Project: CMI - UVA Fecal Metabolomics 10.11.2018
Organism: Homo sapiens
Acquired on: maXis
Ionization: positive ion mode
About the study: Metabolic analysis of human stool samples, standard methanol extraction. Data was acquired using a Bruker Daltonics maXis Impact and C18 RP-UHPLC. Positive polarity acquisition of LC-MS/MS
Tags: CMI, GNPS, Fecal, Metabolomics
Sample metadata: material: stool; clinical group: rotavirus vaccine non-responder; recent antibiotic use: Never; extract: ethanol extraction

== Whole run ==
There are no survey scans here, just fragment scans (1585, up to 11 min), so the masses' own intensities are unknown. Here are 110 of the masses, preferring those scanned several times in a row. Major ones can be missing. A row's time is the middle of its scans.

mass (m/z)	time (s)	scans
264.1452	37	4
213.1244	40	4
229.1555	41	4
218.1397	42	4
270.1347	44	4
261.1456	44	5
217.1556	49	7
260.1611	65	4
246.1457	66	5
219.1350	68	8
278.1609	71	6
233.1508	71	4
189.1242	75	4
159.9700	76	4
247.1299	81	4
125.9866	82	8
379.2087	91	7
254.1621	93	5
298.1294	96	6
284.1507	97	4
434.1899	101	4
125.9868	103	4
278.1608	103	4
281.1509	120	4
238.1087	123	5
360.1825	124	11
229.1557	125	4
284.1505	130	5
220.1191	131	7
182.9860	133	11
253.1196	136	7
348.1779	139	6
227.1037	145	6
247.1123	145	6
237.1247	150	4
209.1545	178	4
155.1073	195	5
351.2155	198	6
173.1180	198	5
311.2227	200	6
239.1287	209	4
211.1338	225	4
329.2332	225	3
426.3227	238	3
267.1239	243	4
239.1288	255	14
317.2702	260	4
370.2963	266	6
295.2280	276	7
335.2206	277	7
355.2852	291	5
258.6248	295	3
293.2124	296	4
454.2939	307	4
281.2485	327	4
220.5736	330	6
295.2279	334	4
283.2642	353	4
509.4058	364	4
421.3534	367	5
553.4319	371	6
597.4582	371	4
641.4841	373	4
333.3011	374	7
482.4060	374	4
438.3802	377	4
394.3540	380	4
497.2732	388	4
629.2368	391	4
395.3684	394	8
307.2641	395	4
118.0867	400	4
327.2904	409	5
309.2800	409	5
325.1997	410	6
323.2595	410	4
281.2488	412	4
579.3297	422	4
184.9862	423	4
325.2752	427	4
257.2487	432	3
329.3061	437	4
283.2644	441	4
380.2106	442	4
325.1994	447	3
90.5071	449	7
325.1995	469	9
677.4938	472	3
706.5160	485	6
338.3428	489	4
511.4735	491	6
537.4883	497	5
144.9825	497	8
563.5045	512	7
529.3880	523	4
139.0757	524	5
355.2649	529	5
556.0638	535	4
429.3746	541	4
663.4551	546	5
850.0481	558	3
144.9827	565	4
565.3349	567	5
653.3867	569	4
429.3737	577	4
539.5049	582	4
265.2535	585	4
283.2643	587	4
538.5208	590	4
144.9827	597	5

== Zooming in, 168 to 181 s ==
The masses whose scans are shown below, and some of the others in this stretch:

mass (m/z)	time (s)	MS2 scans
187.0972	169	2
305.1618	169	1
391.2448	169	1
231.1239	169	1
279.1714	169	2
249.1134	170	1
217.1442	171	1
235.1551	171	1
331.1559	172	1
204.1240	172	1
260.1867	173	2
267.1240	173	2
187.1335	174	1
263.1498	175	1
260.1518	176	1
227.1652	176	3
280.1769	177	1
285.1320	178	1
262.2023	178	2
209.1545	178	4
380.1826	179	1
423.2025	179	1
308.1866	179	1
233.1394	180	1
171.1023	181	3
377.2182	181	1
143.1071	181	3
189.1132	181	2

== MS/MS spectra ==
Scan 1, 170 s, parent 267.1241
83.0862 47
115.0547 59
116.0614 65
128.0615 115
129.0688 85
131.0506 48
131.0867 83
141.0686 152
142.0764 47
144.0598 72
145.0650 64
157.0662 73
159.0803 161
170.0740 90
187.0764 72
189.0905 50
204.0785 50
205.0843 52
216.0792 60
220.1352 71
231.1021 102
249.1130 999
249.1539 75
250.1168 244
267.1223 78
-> Ion C14H19O5+, likely [M+H]+ of C14H18O5; structure open. A better scan would help confirm this. Confidence 0.91.
Peaks:
  83.0862 C6H11+
  115.0547 C9H7+
  128.0615 C10H8+•
  131.0867 C10H11+
  145.0650 C10H9O+
  159.0803 C11H11O+
  187.0764 C12H11O2+
  231.1021 C14H15O3+
  249.1130 C14H17O4+
  267.1223 C14H19O5+ precursor

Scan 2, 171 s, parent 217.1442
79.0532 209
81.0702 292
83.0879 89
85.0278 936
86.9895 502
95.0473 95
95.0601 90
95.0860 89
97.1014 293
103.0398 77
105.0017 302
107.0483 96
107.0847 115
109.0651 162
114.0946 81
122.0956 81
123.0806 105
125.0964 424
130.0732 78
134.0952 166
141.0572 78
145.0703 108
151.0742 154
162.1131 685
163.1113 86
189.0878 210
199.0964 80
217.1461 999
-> Small ions: 162.1131 C7H16NO3+, 125.0964 C8H13O+, 103.0398 C4H7O3+, 97.1014 C7H13+, 95.0860 C7H11+, 95.0601 C5H7N2+, 81.0702 C6H9+. No confident formula. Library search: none.

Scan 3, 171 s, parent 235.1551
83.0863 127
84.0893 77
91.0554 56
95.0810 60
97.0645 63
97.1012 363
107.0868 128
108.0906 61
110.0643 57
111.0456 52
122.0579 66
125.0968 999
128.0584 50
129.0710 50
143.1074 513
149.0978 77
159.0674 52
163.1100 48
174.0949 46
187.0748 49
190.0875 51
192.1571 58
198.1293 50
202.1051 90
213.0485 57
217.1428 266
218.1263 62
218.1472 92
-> Composition C11H23O5+; not identified further. Confidence 0.94.
Peaks:
  83.0863 C6H11+
  91.0554 C7H7+
  97.0645 C6H9O+
  97.1012 C7H13+
  125.0968 C8H13O+
  129.0710 C10H9+
  143.1074 C8H15O2+

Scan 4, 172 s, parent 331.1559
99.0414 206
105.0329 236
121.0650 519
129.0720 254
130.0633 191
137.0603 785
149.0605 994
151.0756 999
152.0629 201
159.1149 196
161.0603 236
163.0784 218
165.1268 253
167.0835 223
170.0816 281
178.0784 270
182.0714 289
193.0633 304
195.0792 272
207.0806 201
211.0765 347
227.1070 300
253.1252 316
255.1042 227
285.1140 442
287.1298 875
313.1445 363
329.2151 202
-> Precursor loses H2O to 313.1445, C2H6O to 285.1140. No confident formula. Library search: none.

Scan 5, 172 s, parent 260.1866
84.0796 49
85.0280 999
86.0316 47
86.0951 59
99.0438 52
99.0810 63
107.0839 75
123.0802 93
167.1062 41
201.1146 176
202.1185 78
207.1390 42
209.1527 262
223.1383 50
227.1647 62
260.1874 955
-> Composition C13H26NO4+; not identified further. Confidence 0.99. Class: Fatty Acyls.
Peaks:
  85.0280 C4H5O2+
  99.0438 C5H7O2+
  99.0810 C6H11O+
  123.0802 C8H11O+
  167.1062 C10H15O2+
  207.1390 C13H19O2+
  260.1874 C13H26NO4+ precursor

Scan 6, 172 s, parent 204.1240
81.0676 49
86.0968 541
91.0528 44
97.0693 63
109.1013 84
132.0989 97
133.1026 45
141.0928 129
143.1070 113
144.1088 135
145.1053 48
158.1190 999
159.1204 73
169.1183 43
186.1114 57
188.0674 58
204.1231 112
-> Composition C9H18NO4+; not identified further.

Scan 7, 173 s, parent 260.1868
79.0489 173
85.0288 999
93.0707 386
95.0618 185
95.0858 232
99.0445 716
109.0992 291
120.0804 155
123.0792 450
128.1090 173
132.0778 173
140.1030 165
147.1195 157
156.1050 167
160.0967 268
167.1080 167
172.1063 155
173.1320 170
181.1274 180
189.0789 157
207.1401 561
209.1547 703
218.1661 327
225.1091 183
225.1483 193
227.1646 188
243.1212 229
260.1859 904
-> Best ion formula, uncertain: C13H26NO4+.

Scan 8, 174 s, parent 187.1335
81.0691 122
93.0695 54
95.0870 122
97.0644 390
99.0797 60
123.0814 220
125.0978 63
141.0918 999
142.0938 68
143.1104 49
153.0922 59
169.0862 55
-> Ion C10H19O3+, likely [M+H]+ of C10H18O3; structure open. A better scan would help confirm this. Confidence 0.82.
Peaks:
  81.0691 C6H9+
  93.0695 C7H9+
  97.0644 C6H9O+
  99.0797 C6H11O+
  123.0814 C8H11O+
  141.0918 C8H13O2+
  153.0922 C9H13O2+

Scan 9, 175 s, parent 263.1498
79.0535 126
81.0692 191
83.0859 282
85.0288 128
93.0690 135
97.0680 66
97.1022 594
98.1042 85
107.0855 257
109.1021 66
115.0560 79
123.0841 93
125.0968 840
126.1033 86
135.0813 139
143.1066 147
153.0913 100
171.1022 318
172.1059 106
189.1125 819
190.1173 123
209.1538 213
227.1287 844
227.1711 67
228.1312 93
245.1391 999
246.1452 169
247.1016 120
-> Probably MG 9:1;O2, C12H22O6, as [M+H]+. Confidence 0.76.
Peaks:
  79.0535 C6H7+
  81.0692 C6H9+
  83.0859 C6H11+
  85.0288 C4H5O2+
  97.1022 C7H13+
  107.0855 C8H11+
  109.1021 C8H13+
  125.0968 C8H13O+
  135.0813 C9H11O+
  143.1066 C8H15O2+
  153.0913 C9H13O2+
  171.1022 C9H15O3+
  189.1125 C9H17O4+
  227.1287 C12H19O4+
  245.1391 C12H21O5+

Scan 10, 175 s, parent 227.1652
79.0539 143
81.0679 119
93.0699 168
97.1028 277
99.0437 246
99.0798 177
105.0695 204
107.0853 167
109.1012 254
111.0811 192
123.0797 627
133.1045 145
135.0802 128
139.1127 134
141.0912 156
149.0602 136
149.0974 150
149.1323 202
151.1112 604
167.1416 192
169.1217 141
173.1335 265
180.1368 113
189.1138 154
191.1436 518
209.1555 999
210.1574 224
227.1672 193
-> Ion C13H23O3+, likely [M+H]+ of C13H22O3; structure open. A better scan would help confirm this. Confidence 0.90.
Peaks:
  79.0539 C6H7+
  93.0699 C7H9+
  99.0437 C5H7O2+
  99.0798 C6H11O+
  105.0695 C8H9+
  107.0853 C8H11+
  109.1012 C8H13+
  111.0811 C7H11O+
  139.1127 C9H15O+
  141.0912 C8H13O2+
  149.0974 C10H13O+
  149.1323 C11H17+
  151.1112 C10H15O+
  173.1335 C13H17+
  191.1436 C13H19O+
  227.1672 C13H23O3+ precursor

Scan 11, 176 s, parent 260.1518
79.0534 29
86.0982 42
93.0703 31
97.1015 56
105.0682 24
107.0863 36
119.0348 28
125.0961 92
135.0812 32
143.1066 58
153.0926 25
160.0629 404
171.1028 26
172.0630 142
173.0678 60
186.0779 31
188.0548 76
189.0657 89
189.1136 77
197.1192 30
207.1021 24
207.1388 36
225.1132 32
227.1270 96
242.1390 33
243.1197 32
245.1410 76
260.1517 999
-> Tentatively 1,N6-Hydroxy-epoxyoctenal-adenine, CCCCCC(O)c1cnc2c3[nH]cnc3ncn12 (C13H17N5O, [M+H]+). Confidence 0.59. Class: Imidazopyrimidines.
Peaks:
  79.0534 C6H7+
  93.0703 C7H9+
  97.1015 C7H13+
  107.0863 C8H11+
  119.0348 C5H3N4+
  125.0961 C8H13O+
  135.0812 C9H11O+
  160.0629 C7H6N5+
  172.0630 C8H6N5+
  186.0779 C9H8N5+
  189.0657 C8H7N5O+•
  189.1136 C10H13N4+
  225.1132 C13H13N4+
  260.1517 C13H18N5O+ precursor
Possible structures for C13H17N5O [M+H]+ (probability):
  1,N6-Hydroxy-epoxyoctenal-adenine, CCCCCC(O)c1cnc2c3[nH]cnc3ncn12 (0.59)
  something else (0.41)

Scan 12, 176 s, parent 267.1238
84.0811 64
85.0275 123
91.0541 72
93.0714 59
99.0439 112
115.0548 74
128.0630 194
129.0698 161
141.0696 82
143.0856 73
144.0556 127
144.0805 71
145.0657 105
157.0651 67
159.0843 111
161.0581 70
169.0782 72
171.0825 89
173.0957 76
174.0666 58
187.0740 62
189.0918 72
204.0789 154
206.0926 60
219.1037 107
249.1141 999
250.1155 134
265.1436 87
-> Composition C14H19O5+; not identified further.

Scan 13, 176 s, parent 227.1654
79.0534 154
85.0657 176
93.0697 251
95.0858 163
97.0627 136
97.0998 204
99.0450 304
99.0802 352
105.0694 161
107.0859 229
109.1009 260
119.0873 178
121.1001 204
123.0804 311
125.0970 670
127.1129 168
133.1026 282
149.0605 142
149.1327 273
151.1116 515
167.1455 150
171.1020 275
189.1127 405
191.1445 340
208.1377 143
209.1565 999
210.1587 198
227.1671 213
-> Ion C13H23O3+, likely [M+H]+ of C13H22O3; structure open. Confidence 0.86.
Peaks:
  85.0657 C5H9O+
  93.0697 C7H9+
  95.0858 C7H11+
  99.0450 C5H7O2+
  99.0802 C6H11O+
  105.0694 C8H9+
  107.0859 C8H11+
  109.1009 C8H13+
  123.0804 C8H11O+
  125.0970 C8H13O+
  127.1129 C8H15O+
  149.1327 C11H17+
  151.1116 C10H15O+
  171.1020 C9H15O3+
  191.1445 C13H19O+
  227.1671 C13H23O3+ precursor
Possible structures for C13H22O3 [M+H]+ (probability):
  6,6-dimethyl-2,5,10-undecanetrione, CC(=O)CCCC(C)(C)C(=O)CCC(C)=O (0.19)
  something else (0.81)

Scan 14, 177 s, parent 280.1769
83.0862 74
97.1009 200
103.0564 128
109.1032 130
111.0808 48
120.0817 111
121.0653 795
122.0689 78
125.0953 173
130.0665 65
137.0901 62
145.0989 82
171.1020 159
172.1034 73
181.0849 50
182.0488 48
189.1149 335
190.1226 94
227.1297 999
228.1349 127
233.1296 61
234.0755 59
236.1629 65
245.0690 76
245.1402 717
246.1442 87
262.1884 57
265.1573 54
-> Comes out with scan 9, and together they fit one molecule, C12H22O6, as [M+H]+ there and [M+NH4]+ here. The ion is then C12H26NO6+.
Peaks:
  83.0862 C6H11+
  97.1009 C7H13+
  111.0808 C7H11O+
  121.0653 C8H9O+
  171.1020 C9H15O3+
  189.1149 C12H15NO+•
  190.1226 C12H16NO+
  245.1402 C12H21O5+

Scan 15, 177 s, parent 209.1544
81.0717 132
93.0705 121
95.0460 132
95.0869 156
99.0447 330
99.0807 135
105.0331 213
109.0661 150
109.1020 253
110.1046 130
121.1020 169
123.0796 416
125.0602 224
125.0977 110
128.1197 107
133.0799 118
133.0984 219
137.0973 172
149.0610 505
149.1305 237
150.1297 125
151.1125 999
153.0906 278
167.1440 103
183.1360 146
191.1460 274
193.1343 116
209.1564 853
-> Comes out with scan 10, and together they fit one molecule, C13H22O3, as [M+H]+ there and [M+H-H2O]+ here. Without that clue: Precursor loses C2H2O to 167.1440, C4H8 to 153.0906. Small ions: 167.1440 C11H19O+, 151.1125 C10H15O+, 125.0602 C7H9O2+, 121.1020 C9H13+, 109.1020 C8H13+, 99.0807 C6H11O+, 99.0447 C5H7O2+, 93.0705 C7H9+. No confident formula. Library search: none.

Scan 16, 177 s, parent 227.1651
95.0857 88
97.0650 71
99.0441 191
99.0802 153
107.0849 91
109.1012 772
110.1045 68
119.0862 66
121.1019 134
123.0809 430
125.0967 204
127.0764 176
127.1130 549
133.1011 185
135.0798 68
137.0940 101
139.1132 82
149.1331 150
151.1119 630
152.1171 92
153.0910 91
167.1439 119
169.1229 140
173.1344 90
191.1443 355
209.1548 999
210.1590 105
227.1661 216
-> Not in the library, but it fragments like 7-methylidene-10-oxo-4-propan-2-ylundec-5-enoic acid (C=C(C=CC(CCC(=O)O)C(C)C)CCC(C)=O) offset by -26.0157 = -C2H2. Ion C13H23O3+, neutral C13H22O3. The scaffold is a hypothesis.
Peaks:
  95.0857 C7H11+
  97.0650 C6H9O+
  99.0441 C5H7O2+
  107.0849 C8H11+
  109.1012 C8H13+
  119.0862 C9H11+
  121.1019 C9H13+
  123.0809 C8H11O+
  127.0764 C7H11O2+
  127.1130 C8H15O+
  133.1011 C10H13+
  149.1331 C11H17+
  151.1119 C10H15O+
  153.0910 C9H13O2+
  167.1439 C11H19O+
  169.1229 C10H17O2+
  191.1443 C13H19O+
  209.1548 C13H21O2+
  227.1661 C13H23O3+ precursor

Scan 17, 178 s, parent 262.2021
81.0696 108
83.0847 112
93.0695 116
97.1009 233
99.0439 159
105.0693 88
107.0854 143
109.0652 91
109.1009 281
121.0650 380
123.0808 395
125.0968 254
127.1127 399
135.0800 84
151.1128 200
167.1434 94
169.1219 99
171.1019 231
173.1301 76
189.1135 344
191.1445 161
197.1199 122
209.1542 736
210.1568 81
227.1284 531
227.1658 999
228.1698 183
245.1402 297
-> Ion C13H28NO4+, likely [M+NH4]+ of C13H24O4; structure open. Confidence 0.95.
Peaks:
  81.0696 C6H9+
  93.0695 C7H9+
  97.1009 C7H13+
  99.0439 C5H7O2+
  105.0693 C8H9+
  107.0854 C8H11+
  109.0652 C7H9O+
  109.1009 C8H13+
  121.0650 C8H9O+
  123.0808 C8H11O+
  125.0968 C8H13O+
  127.1127 C8H15O+
  135.0800 C9H11O+
  151.1128 C10H15O+
  167.1434 C11H19O+
  169.1219 C10H17O2+
  189.1135 C9H17O4+
  191.1445 C13H19O+
  209.1542 C13H21O2+
  227.1658 C13H23O3+

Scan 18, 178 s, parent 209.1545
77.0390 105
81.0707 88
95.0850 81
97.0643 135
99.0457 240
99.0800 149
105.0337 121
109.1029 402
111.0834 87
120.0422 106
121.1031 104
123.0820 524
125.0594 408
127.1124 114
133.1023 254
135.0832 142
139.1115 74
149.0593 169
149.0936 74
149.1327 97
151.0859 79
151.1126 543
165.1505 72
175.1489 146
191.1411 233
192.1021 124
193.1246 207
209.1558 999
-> Comes out with scan 10, and together they fit one molecule, C13H22O3, as [M+H]+ there and [M+H-H2O]+ here. From this scan alone: Precursor loses C2H4O2 to 149.1327. Small ions: 151.1126 C10H15O+, 149.1327 C11H17+, 133.1023 C10H13+, 127.1124 C8H15O+, 95.0850 C7H11+, 81.0707 C6H9+, 77.0390 C6H5+. No confident formula. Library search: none.

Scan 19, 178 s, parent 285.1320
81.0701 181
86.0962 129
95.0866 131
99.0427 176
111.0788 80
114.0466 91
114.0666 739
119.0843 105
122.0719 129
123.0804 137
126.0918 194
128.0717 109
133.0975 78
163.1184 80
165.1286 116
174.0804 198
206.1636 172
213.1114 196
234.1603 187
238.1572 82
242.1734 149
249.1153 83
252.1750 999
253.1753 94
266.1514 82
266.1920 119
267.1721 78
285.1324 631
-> Appears at about the same time as scan 9, and the two masses fit one molecule, C12H22O6, as [M+H]+ there and [M+Na]+ here. Going by this scan only: Small ions: 133.0975 C5H13N2O2+, 128.0717 C6H10NO2+, 126.0918 C7H12NO+, 95.0866 C7H11+, 86.0962 C5H12N+, 81.0701 C6H9+. No confident formula. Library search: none.

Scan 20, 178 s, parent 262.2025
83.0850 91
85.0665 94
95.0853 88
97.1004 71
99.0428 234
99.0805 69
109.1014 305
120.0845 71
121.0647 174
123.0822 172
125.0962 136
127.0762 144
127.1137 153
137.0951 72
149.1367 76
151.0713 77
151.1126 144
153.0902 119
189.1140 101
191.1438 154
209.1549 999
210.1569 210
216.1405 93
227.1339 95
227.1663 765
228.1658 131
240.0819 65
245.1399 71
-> Ion C13H28NO4+, likely [M+NH4]+ of C13H24O4; structure open. A better scan would help confirm this. Confidence 0.90.
Peaks:
  83.0850 C6H11+
  95.0853 C7H11+
  99.0805 C6H11O+
  109.1014 C8H13+
  121.0647 C8H9O+
  125.0962 C8H13O+
  127.0762 C7H11O2+
  151.1126 C10H15O+
  191.1438 C13H19O+
  209.1549 C13H21O2+

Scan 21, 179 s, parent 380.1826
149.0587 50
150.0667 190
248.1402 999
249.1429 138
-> [M+H]+ of C18H25N3O6, probably CCCCCC(=O)Cc1cnc2ccn(C3OC(CO)C(O)C3O)c(=O)n12. Confidence 0.76. Class: Pyrimidine nucleosides.
Peaks:
  150.0667 C7H8N3O+
  248.1402 C13H18N3O2+ (piece *n1ccc2ncc(CC(=O)CCCCC)n2c1=O)
Possible structures for C18H25N3O6 [M+H]+ (probability):
  CCCCCC(=O)Cc1cnc2ccn(C3OC(CO)C(O)C3O)c(=O)n12 (0.76)
  something else (0.24)

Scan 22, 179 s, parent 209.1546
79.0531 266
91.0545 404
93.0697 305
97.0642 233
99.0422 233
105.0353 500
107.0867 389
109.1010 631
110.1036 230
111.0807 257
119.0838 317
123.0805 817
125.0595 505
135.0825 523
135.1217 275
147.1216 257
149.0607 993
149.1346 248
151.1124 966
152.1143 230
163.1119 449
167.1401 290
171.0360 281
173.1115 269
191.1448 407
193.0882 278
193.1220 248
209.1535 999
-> Comes out with scan 10, and together they fit one molecule, C13H22O3, as [M+H]+ there and [M+H-H2O]+ here. The ion is then C13H21O2+.

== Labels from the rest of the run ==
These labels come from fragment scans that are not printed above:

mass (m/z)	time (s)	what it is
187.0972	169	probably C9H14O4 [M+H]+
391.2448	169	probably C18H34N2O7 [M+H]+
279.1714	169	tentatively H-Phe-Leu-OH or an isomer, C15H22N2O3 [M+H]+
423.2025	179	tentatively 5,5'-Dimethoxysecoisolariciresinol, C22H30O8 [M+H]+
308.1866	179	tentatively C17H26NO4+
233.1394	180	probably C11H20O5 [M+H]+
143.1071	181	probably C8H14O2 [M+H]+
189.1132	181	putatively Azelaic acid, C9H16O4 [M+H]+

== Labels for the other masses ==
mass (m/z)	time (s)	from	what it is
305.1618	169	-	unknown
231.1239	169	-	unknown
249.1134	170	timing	probably [M+H-H2O]+ of the molecule that gives 267.1240 (C14H18O5)
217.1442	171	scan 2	unknown
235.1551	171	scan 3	C11H23O5+
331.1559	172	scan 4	unknown
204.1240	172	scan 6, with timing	probably [M+NH4]+ of the molecule that gives 187.0972 (C9H14O4)
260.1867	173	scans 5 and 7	C13H26NO4+
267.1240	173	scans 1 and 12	probably C14H18O5 [M+H]+
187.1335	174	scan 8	probably C10H18O3 [M+H]+
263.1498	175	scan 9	likely MG 9:1;O2, C12H22O6 [M+H]+
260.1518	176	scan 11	tentatively 1,N6-Hydroxy-epoxyoctenal-adenine, C13H17N5O [M+H]+
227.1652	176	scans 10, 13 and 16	probably C13H22O3 [M+H]+
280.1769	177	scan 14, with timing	probably [M+NH4]+ of the molecule that gives 263.1498 (likely MG 9:1;O2)
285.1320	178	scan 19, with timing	probably [M+Na]+ of the molecule that gives 263.1498 (likely MG 9:1;O2)
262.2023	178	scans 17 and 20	probably C13H24O4 [M+NH4]+
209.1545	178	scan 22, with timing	probably [M+H-H2O]+ of the molecule that gives 227.1652 (C13H22O3)
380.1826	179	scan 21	likely CCCCCC(=O)Cc1cnc2ccn(C3OC(CO)C(O)C3O)c(=O)n12, C18H25N3O6 [M+H]+
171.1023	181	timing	probably [M+H-H2O]+ of the molecule that gives 189.1132 (putatively Azelaic acid)
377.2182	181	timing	probably [2M+H]+ of the molecule that gives 189.1132 (putatively Azelaic acid)

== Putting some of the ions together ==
- At 169 s, 2 masses probably come from one molecule, C9H14O4: 187.0972 [M+H]+ and 204.1240 [M+NH4]+.
- At 173 s, 2 masses probably come from one molecule, C14H18O5: 267.1240 [M+H]+ and 249.1134 [M+H-H2O]+.
- At 175 s, 3 masses probably come from one molecule, likely MG 9:1;O2 (C12H22O6): 263.1498 [M+H]+, 285.1320 [M+Na]+ and 280.1769 [M+NH4]+.
- At 176 s, 2 masses probably come from one molecule, C13H22O3: 227.1652 [M+H]+ and 209.1545 [M+H-H2O]+.
- At 181 s, 3 masses probably come from one molecule, putatively Azelaic acid (C9H16O4): 189.1132 [M+H]+, 171.1023 [M+H-H2O]+ and 377.2182 [2M+H]+.